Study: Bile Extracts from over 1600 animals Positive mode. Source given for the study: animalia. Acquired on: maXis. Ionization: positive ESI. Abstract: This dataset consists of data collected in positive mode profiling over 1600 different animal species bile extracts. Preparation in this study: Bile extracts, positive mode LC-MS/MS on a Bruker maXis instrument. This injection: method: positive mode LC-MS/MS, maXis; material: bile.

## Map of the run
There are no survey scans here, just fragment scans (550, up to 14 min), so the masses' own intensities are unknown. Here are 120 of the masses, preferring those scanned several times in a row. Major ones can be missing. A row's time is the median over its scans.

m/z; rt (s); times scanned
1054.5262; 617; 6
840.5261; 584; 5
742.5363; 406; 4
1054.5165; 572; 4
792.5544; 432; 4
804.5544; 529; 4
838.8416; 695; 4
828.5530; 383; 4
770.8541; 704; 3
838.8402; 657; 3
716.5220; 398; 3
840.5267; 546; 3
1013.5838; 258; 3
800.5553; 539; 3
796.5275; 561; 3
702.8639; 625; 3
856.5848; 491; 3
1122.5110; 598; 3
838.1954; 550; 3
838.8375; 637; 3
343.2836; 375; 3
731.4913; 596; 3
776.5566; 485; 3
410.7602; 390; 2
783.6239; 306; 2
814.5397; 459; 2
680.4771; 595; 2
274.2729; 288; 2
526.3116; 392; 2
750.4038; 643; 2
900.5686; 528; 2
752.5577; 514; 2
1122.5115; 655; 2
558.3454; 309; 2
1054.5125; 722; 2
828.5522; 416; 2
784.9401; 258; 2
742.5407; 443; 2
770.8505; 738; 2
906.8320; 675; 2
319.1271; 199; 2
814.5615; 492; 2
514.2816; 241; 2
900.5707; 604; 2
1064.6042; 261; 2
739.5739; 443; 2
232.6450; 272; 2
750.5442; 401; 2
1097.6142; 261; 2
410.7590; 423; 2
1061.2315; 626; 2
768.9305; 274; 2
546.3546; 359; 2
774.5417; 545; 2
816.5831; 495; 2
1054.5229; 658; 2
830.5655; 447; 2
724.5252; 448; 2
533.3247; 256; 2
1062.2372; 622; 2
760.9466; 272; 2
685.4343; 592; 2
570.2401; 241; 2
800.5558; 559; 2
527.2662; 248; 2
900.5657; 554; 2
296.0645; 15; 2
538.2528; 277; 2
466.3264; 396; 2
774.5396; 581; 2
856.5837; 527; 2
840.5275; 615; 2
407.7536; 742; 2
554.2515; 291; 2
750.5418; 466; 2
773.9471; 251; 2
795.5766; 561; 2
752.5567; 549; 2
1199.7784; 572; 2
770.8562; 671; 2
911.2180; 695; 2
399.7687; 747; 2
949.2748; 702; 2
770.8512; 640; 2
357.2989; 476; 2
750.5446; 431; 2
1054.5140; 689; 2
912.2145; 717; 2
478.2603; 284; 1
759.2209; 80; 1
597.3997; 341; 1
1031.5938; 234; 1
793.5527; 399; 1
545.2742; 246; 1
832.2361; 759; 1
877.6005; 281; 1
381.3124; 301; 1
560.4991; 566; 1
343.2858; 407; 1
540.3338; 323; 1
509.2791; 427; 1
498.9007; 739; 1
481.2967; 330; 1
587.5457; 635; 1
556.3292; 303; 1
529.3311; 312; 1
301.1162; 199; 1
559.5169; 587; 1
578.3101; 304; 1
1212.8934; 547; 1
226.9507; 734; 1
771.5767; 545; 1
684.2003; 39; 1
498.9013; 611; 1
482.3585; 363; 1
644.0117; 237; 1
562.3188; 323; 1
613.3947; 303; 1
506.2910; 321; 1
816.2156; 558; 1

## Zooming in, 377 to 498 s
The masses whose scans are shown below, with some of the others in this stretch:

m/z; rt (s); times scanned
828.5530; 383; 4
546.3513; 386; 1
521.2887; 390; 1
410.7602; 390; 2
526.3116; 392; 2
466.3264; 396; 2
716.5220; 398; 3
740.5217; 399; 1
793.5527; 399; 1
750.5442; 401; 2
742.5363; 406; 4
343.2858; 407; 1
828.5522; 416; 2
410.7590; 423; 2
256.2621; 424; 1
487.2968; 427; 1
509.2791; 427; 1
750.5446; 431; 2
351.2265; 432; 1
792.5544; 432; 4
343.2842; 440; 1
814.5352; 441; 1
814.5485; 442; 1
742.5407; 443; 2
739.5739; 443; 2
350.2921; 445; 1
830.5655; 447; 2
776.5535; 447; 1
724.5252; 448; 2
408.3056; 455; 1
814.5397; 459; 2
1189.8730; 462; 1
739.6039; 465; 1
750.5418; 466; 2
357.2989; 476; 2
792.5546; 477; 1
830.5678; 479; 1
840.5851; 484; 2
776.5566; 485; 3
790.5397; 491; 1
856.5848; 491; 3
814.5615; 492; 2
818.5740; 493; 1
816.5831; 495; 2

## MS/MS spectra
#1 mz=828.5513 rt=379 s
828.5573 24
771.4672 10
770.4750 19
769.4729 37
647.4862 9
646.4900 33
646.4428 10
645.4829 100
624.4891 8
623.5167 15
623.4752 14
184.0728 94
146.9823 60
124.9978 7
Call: Ion formula probably C46H80NNaO8P+. Estimated probability 0.65. Likely class: Glycerophospholipids.
Fragment ions: 828.5573 precursor; 770.4750 C42H70NNaO8P+ (loss of C4H10); 769.4729 C43H71NaO8P+ (loss of C3H9N)

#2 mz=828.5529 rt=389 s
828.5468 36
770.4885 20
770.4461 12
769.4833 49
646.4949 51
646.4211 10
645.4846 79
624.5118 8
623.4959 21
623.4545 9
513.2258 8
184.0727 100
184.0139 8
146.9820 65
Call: Ion formula probably C46H80NNaO8P+. Estimated probability 0.89. Likely class: Glycerophospholipids.
Fragment ions: 828.5468 precursor; 769.4833 C43H71NaO8P+ (loss of C3H9N)

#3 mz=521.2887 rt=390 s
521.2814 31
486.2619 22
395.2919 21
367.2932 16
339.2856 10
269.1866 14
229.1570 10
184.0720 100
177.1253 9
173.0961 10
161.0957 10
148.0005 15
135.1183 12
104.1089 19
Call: Fragments with one fitting formula: 135.1183 C10H15+.

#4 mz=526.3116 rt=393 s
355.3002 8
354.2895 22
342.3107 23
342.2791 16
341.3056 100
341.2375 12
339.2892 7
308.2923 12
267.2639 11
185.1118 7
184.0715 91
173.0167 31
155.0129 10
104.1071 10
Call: Tentatively the lipid LPS 18:0 (C24H48NO9P, [M+H]+). Estimated probability 0.54.
Fragment ions: 342.2791 C23H36NO+; 341.3056 C21H41O3+ (loss of C3H8NO6P); 339.2892 C21H39O3+ (loss of C3H10NO6P); 308.2923 C20H38NO+; 104.1071 C5H14NO+

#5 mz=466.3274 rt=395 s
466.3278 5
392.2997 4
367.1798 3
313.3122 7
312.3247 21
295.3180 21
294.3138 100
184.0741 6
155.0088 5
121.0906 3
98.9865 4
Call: Ion C23H49NO6P+, likely [M+H]+ of C23H48NO6P; structure open. Estimated probability 0.96. Likely class: Glycerophospholipids.
Fragment ions: 466.3278 precursor; 313.3122 C20H41O2+ (loss of C3H8NO4P); 312.3247 C20H42NO+ (loss of C3H7O5P); 294.3138 C20H40N+ (loss of C3H9O6P); 155.0088 C3H8O5P+
Ranked candidates for C23H48NO6P [M+H]+: CCCCCCCCC=CCCCCCCCCNCCOP(=O)(O)OCC(O)CO (in silico): 0.09; none of these: 0.91

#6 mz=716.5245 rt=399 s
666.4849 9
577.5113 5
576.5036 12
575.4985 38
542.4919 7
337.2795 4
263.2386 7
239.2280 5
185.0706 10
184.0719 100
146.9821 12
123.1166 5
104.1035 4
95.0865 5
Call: The ion is C39H75NO8P+. Estimated probability 0.95. Likely class: Glycerophospholipids. This scan alone may not settle the call.
Fragment ions: 575.4985 C37H67O4+ (loss of C2H8NO4P); 542.4919 C36H64NO2+; 263.2386 C18H31O+; 146.9821 C4H4O4P+; 123.1166 C9H15+; 95.0865 C7H11+

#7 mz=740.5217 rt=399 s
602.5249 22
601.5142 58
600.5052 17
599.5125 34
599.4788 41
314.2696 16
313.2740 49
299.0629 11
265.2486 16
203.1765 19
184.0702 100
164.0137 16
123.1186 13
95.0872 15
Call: Ion formula probably C41H75NO8P+. Estimated probability 0.76. Likely class: Glycerophospholipids.
Fragment ions: 600.5052 C35H71NO4P+ (loss of C6H4O4); 599.5125 C36H72O4P+ (loss of C5H3NO4); 599.4788 C35H68O5P+ (loss of C6H7NO3); 314.2696 C18H36NO3+; 313.2740 C19H37O3+; 203.1765 C15H23+

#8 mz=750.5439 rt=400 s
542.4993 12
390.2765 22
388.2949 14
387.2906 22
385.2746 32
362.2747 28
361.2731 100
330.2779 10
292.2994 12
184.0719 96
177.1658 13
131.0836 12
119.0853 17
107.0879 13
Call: Ion formula probably C43H77NO7P+. Estimated probability 0.84. Likely class: Glycerophospholipids.
Fragment ions: 387.2906 C25H39O3+; 361.2731 C23H37O3+; 330.2779 C22H36NO+; 292.2994 C20H38N+; 131.0836 C10H11+; 119.0853 C9H11+

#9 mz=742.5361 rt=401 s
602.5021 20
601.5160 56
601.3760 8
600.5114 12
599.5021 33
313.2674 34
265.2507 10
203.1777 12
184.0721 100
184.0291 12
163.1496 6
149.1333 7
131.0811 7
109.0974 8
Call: The ion is C41H77NO8P+. Estimated probability 0.95. Likely class: Glycerophospholipids.
Fragment ions: 601.5160 C39H69O4+ (loss of C2H8NO4P); 599.5021 C39H67O4+; 265.2507 C18H33O+; 203.1777 C15H23+; 163.1496 C12H19+; 149.1333 C11H17+

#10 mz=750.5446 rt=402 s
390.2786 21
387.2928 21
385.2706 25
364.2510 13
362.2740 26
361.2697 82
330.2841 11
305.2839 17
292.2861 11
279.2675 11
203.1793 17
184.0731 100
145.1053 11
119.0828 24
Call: Ion formula probably C43H77NO7P+. Estimated probability 0.87. Likely class: Glycerophospholipids.
Fragment ions: 361.2697 C23H37O3+; 305.2839 C21H37O+; 279.2675 C19H35O+; 203.1793 C15H23+

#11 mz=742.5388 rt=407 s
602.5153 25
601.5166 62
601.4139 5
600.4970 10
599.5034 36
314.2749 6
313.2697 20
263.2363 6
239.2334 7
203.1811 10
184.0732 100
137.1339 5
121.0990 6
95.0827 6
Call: Ion formula probably C41H77NO8P+. Estimated probability 0.87. Likely class: Glycerophospholipids.
Fragment ions: 602.5153 C38H68NO4+ (loss of C3H9O4P); 601.5166 C39H69O4+ (loss of C2H8NO4P); 600.4970 C38H66NO4+; 599.5034 C39H67O4+; 313.2697 C19H37O3+; 263.2363 C18H31O+; 203.1811 C15H23+; 137.1339 C10H17+; 121.0990 C9H13+

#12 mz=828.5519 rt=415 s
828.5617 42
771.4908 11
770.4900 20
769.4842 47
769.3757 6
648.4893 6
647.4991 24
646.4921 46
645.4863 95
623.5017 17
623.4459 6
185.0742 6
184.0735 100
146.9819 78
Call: Ion formula probably C46H80NNaO8P+. Estimated probability 0.89. Likely class: Glycerophospholipids.
Fragment ions: 771.4908 C43H73NaO8P+ (loss of C3H7N); 769.4842 C43H71NaO8P+ (loss of C3H9N); 146.9819 C2H5NaO4P+

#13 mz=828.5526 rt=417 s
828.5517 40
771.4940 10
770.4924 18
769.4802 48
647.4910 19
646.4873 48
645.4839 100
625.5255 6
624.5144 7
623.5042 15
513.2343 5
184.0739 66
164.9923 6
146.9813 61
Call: The ion is C46H80NNaO8P+. Estimated probability 0.98. Likely class: Glycerophospholipids.
Fragment ions: 828.5517 precursor; 771.4940 C43H73NaO8P+ (loss of C3H7N); 769.4802 C43H71NaO8P+ (loss of C3H9N); 513.2343 C27H39NaO6P+; 164.9923 C2H7NaO5P+; 146.9813 C2H5NaO4P+

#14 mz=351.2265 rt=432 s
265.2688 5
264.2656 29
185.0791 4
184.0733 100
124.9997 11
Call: Tentative formulas, best first: C19H31N2O4+ 0.28.

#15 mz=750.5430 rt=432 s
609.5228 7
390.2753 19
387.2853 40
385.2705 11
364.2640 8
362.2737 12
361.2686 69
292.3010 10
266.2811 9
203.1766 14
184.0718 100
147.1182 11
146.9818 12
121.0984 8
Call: The ion is C43H77NO7P+. Estimated probability 0.99.
Fragment ions: 609.5228 C41H69O3+ (loss of C2H8NO4P); 387.2853 C25H39O3+; 292.3010 C20H38N+; 266.2811 C18H36N+; 203.1766 C15H23+; 147.1182 C11H15+

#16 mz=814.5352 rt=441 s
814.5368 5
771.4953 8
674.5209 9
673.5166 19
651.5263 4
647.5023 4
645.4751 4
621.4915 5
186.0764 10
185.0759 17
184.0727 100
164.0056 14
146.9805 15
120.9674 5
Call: Ion formula probably C45H78NNaO8P+. Estimated probability 0.78. Likely class: Glycerophospholipids.
Fragment ions: 814.5368 precursor; 771.4953 C43H73NaO8P+ (loss of C2H5N); 146.9805 C2H5NaO4P+; 120.9674 C2H2O4P+

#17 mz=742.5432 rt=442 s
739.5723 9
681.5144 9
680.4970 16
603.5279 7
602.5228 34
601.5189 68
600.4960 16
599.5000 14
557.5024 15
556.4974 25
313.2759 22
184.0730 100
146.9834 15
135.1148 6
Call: Ion formula probably C41H77NO8P+. Estimated probability 0.76. Likely class: Glycerophospholipids.
Fragment ions: 680.4970 C39H71NO6P+ (loss of C2H6O2); 602.5228 C35H73NO4P+ (loss of C6H4O4); 601.5189 C39H69O4+ (loss of C2H8NO4P); 557.5024 C34H70O3P+ (loss of C7H7NO5); 146.9834 C4H4O4P+; 135.1148 C10H15+

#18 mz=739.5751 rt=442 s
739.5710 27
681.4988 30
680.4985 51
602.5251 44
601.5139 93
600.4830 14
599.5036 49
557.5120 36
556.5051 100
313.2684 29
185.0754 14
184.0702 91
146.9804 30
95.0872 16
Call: Ion formula probably C40H81N2NaO6P+. This scan alone may not settle the call. Estimated probability 0.85.
Fragment ions: 739.5710 precursor; 681.4988 C36H71N2NaO6P+ (loss of C4H10); 680.4985 C37H72NNaO6P+ (loss of C3H9N); 602.5251 C35H73NO4P+ (loss of C5H8NNaO2)

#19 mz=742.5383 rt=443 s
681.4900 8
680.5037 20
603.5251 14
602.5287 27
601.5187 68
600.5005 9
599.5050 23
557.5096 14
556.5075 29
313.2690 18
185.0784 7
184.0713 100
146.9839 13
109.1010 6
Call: The ion is C41H77NO8P+. Estimated probability 0.95. Likely class: Glycerophospholipids.
Fragment ions: 681.4900 C39H70O7P+ (loss of C2H7NO); 601.5187 C39H69O4+ (loss of C2H8NO4P); 600.5005 C38H66NO4+; 599.5050 C39H67O4+; 556.5075 C37H66NO2+ (loss of C4H11O6P); 185.0784 C9H13O4+; 146.9839 C4H4O4P+; 109.1010 C8H13+

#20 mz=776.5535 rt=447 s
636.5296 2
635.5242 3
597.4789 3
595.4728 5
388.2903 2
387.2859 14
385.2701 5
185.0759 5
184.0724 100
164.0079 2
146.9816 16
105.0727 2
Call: Ion formula probably C45H79NO7P+. Estimated probability 0.63. Likely class: Glycerophospholipids.
Fragment ions: 387.2859 C25H39O3+

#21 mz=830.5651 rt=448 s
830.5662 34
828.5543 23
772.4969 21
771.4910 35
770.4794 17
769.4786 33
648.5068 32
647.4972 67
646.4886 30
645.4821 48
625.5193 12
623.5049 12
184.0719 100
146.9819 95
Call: The ion is C46H82NNaO8P+. Estimated probability 0.94.
Fragment ions: 830.5662 precursor; 771.4910 C43H73NaO8P+ (loss of C3H9N)

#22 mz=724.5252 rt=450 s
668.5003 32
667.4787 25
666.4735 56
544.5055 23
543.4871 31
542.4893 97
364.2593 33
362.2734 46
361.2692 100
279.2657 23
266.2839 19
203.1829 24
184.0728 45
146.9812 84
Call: The ion is C41H75NO7P+. Estimated probability 0.99.
Fragment ions: 668.5003 C38H71NO6P+ (loss of C3H4O); 361.2692 C23H37O3+; 279.2657 C19H35O+; 266.2839 C18H36N+

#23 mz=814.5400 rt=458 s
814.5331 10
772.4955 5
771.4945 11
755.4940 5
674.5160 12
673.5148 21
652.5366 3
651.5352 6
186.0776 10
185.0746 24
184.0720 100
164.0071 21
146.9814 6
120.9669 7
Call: Ion formula probably C45H78NNaO8P+. Estimated probability 0.78.
Fragment ions: 814.5331 precursor; 771.4945 C43H73NaO8P+ (loss of C2H5N); 673.5148 C43H70NaO4+ (loss of C2H8NO4P); 164.0071 C2H8NNaO4P+; 146.9814 C2H5NaO4P+; 120.9669 C2H2O4P+

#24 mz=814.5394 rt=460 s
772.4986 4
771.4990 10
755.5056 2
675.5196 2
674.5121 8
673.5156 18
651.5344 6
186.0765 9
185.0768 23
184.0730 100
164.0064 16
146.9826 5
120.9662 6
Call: Ion formula probably C45H78NNaO8P+. Estimated probability 0.78. Likely class: Glycerophospholipids.
Fragment ions: 771.4990 C43H73NaO8P+ (loss of C2H5N); 164.0064 C2H8NNaO4P+

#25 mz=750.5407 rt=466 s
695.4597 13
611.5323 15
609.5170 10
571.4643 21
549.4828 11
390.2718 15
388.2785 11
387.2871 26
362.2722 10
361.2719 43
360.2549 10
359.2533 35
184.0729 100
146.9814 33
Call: The ion is C43H77NO7P+. Estimated probability 1.00. Likely class: Glycerophospholipids.
Fragment ions: 390.2718 C20H41NO4P+; 387.2871 C25H39O3+; 361.2719 C23H37O3+; 359.2533 C23H35O3+

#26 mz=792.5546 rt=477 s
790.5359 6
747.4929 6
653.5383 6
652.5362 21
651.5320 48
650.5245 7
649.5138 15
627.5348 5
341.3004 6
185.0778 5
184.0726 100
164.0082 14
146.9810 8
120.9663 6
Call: Ion formula probably C45H79NO8P+. Estimated probability 0.87. Likely class: Glycerophospholipids. This scan alone may not settle the call.
Fragment ions: 747.4929 C43H72O8P+ (loss of C2H7N); 651.5320 C43H71O4+ (loss of C2H8NO4P); 650.5245 C39H73NO4P+ (loss of C6H6O4); 627.5348 C41H71O4+ (loss of C4H8NO4P); 341.3004 C21H41O3+

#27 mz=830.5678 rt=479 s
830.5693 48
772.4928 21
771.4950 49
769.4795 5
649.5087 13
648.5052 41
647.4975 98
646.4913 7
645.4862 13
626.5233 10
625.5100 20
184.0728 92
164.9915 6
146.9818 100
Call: The ion is C46H82NNaO8P+. Estimated probability 0.94. Likely class: Glycerophospholipids.
Fragment ions: 830.5693 precursor; 772.4928 C42H72NNaO8P+ (loss of C4H10); 771.4950 C43H73NaO8P+ (loss of C3H9N); 164.9915 C2H7NaO5P+; 146.9818 C2H5NaO4P+

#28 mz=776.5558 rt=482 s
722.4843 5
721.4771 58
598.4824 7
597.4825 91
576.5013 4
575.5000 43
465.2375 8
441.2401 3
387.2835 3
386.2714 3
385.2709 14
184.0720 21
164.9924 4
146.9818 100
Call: Ion formula probably C45H79NO7P+. Estimated probability 0.53.
Fragment ions: 465.2375 C25H38O6P+

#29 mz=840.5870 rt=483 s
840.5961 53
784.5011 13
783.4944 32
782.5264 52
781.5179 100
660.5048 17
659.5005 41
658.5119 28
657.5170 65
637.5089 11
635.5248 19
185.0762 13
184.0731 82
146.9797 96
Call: Precursor loses C3H9N to 781.5179, C8H13NO5 to 637.5089.

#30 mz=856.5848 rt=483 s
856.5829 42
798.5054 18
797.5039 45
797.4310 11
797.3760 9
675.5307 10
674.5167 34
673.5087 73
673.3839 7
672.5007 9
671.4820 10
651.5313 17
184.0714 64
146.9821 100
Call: Ion C48H84NNaO8P+, likely [M+Na]+ of C48H84NO8P; structure open. Estimated probability 0.89.
Fragment ions: 856.5829 precursor; 797.5039 C45H75NaO8P+ (loss of C3H9N); 673.3839 C36H59NaO8P+ (loss of C12H25N)

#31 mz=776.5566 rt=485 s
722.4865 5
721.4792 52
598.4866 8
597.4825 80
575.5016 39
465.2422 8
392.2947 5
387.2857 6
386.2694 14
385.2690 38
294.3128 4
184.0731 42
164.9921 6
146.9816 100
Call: Ion formula probably C45H79NO7P+. Estimated probability 0.53.
Fragment ions: 575.5016 C37H67O4+; 465.2422 C25H38O6P+; 387.2857 C25H39O3+

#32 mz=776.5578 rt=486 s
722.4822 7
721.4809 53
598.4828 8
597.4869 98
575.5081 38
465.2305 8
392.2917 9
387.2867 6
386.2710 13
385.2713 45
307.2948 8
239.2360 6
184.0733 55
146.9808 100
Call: Ion formula probably C45H79NO7P+. Estimated probability 0.53.
Fragment ions: 387.2867 C25H39O3+; 386.2710 C24H36NO3+; 239.2360 C16H31O+

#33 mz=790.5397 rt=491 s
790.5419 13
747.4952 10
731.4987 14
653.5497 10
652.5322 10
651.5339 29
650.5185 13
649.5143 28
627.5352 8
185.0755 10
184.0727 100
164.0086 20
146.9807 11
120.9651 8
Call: Ion formula probably C45H77NO8P+. Estimated probability 0.71. Likely class: Glycerophospholipids.
Fragment ions: 790.5419 precursor; 747.4952 C43H72O8P+ (loss of C2H5N); 731.4987 C43H72O7P+ (loss of C2H5NO); 653.5497 C43H73O4+ (loss of C2H4NO4P); 651.5339 C43H71O4+ (loss of C2H6NO4P); 627.5352 C41H71O4+ (loss of C4H6NO4P); 164.0086 C4H7NO4P+

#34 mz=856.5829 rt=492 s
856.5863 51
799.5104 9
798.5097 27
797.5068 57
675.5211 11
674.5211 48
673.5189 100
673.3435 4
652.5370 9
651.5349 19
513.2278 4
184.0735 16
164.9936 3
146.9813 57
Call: Ion C48H84NNaO8P+, likely [M+Na]+ of C48H84NO8P; structure open. Estimated probability 0.93.
Fragment ions: 856.5863 precursor; 797.5068 C45H75NaO8P+ (loss of C3H9N); 146.9813 C2H5NaO4P+

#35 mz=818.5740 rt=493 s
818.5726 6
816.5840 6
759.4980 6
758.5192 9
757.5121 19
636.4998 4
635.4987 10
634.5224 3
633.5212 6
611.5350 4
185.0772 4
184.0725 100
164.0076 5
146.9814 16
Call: Ion formula probably C45H82NNaO8P+. This scan alone may not settle the call. Estimated probability 0.78.
Fragment ions: 818.5726 precursor; 759.4980 C42H73NaO8P+ (loss of C3H9N); 757.5121 C43H75NaO7P+ (loss of C2H7NO); 164.0076 C2H8NNaO4P+; 146.9814 C2H5NaO4P+

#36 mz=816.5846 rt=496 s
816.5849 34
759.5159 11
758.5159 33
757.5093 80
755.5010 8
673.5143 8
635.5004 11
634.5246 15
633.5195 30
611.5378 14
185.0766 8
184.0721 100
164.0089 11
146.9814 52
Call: Ion formula probably C46H84NNaO7P+. Estimated probability 0.82. Likely class: Glycerophospholipids.
Fragment ions: 816.5849 precursor; 758.5159 C42H74NNaO7P+ (loss of C4H10); 757.5093 C43H75NaO7P+ (loss of C3H9N); 146.9814 C2H5NaO4P+

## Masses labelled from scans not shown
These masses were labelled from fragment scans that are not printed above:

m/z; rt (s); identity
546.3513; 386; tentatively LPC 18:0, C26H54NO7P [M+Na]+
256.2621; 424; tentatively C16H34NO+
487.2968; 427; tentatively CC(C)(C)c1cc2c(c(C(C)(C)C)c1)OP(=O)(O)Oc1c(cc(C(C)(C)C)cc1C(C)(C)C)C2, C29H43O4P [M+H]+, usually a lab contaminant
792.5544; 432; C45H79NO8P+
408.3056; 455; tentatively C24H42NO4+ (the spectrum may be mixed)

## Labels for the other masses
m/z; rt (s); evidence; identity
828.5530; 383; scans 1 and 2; tentatively C46H80NNaO8P+
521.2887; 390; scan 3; no label
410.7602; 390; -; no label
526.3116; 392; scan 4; tentatively LPS 18:0, C24H48NO9P [M+H]+
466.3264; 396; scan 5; probably C23H48NO6P [M+H]+
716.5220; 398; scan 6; probably C39H75NO8P+
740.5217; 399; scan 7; tentatively C41H75NO8P+
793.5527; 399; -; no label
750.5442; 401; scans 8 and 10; tentatively C43H77NO7P+
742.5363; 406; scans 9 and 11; C41H77NO8P+
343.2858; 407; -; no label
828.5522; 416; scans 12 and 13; tentatively C46H80NNaO8P+
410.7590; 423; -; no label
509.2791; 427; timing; probably [M+Na]+ of the molecule that gives 487.2968 (C29H43O4P), usually a lab contaminant
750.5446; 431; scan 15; C43H77NO7P+
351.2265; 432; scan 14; no label
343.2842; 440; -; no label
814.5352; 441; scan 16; tentatively C45H78NNaO8P+
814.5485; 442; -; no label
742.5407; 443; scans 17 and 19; tentatively C41H77NO8P+
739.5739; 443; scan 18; tentatively C40H81N2NaO6P+
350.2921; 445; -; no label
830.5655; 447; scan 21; C46H82NNaO8P+
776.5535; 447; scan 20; tentatively C45H79NO7P+
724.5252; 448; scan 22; C41H75NO7P+
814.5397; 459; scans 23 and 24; tentatively C45H78NNaO8P+
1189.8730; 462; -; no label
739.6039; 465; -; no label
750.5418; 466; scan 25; C43H77NO7P+
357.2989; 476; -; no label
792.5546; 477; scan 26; tentatively C45H79NO8P+
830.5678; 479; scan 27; C46H82NNaO8P+
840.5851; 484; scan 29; no label
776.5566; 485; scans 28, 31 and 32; tentatively C45H79NO7P+
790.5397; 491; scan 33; tentatively C45H77NO8P+
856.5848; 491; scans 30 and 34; probably C48H84NO8P [M+Na]+
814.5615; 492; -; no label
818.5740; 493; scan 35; tentatively C45H82NNaO8P+
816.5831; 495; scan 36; tentatively C46H84NNaO7P+

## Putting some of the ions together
- At 427 s, 2 masses probably come from one molecule, tentatively CC(C)(C)c1cc2c(c(C(C)(C)C)c1)OP(=O)(O)Oc1c(cc(C(C)(C)C)cc1C(C)(C)C)C2 (C29H43O4P), usually a lab contaminant: 487.2968 [M+H]+ and 509.2791 [M+Na]+.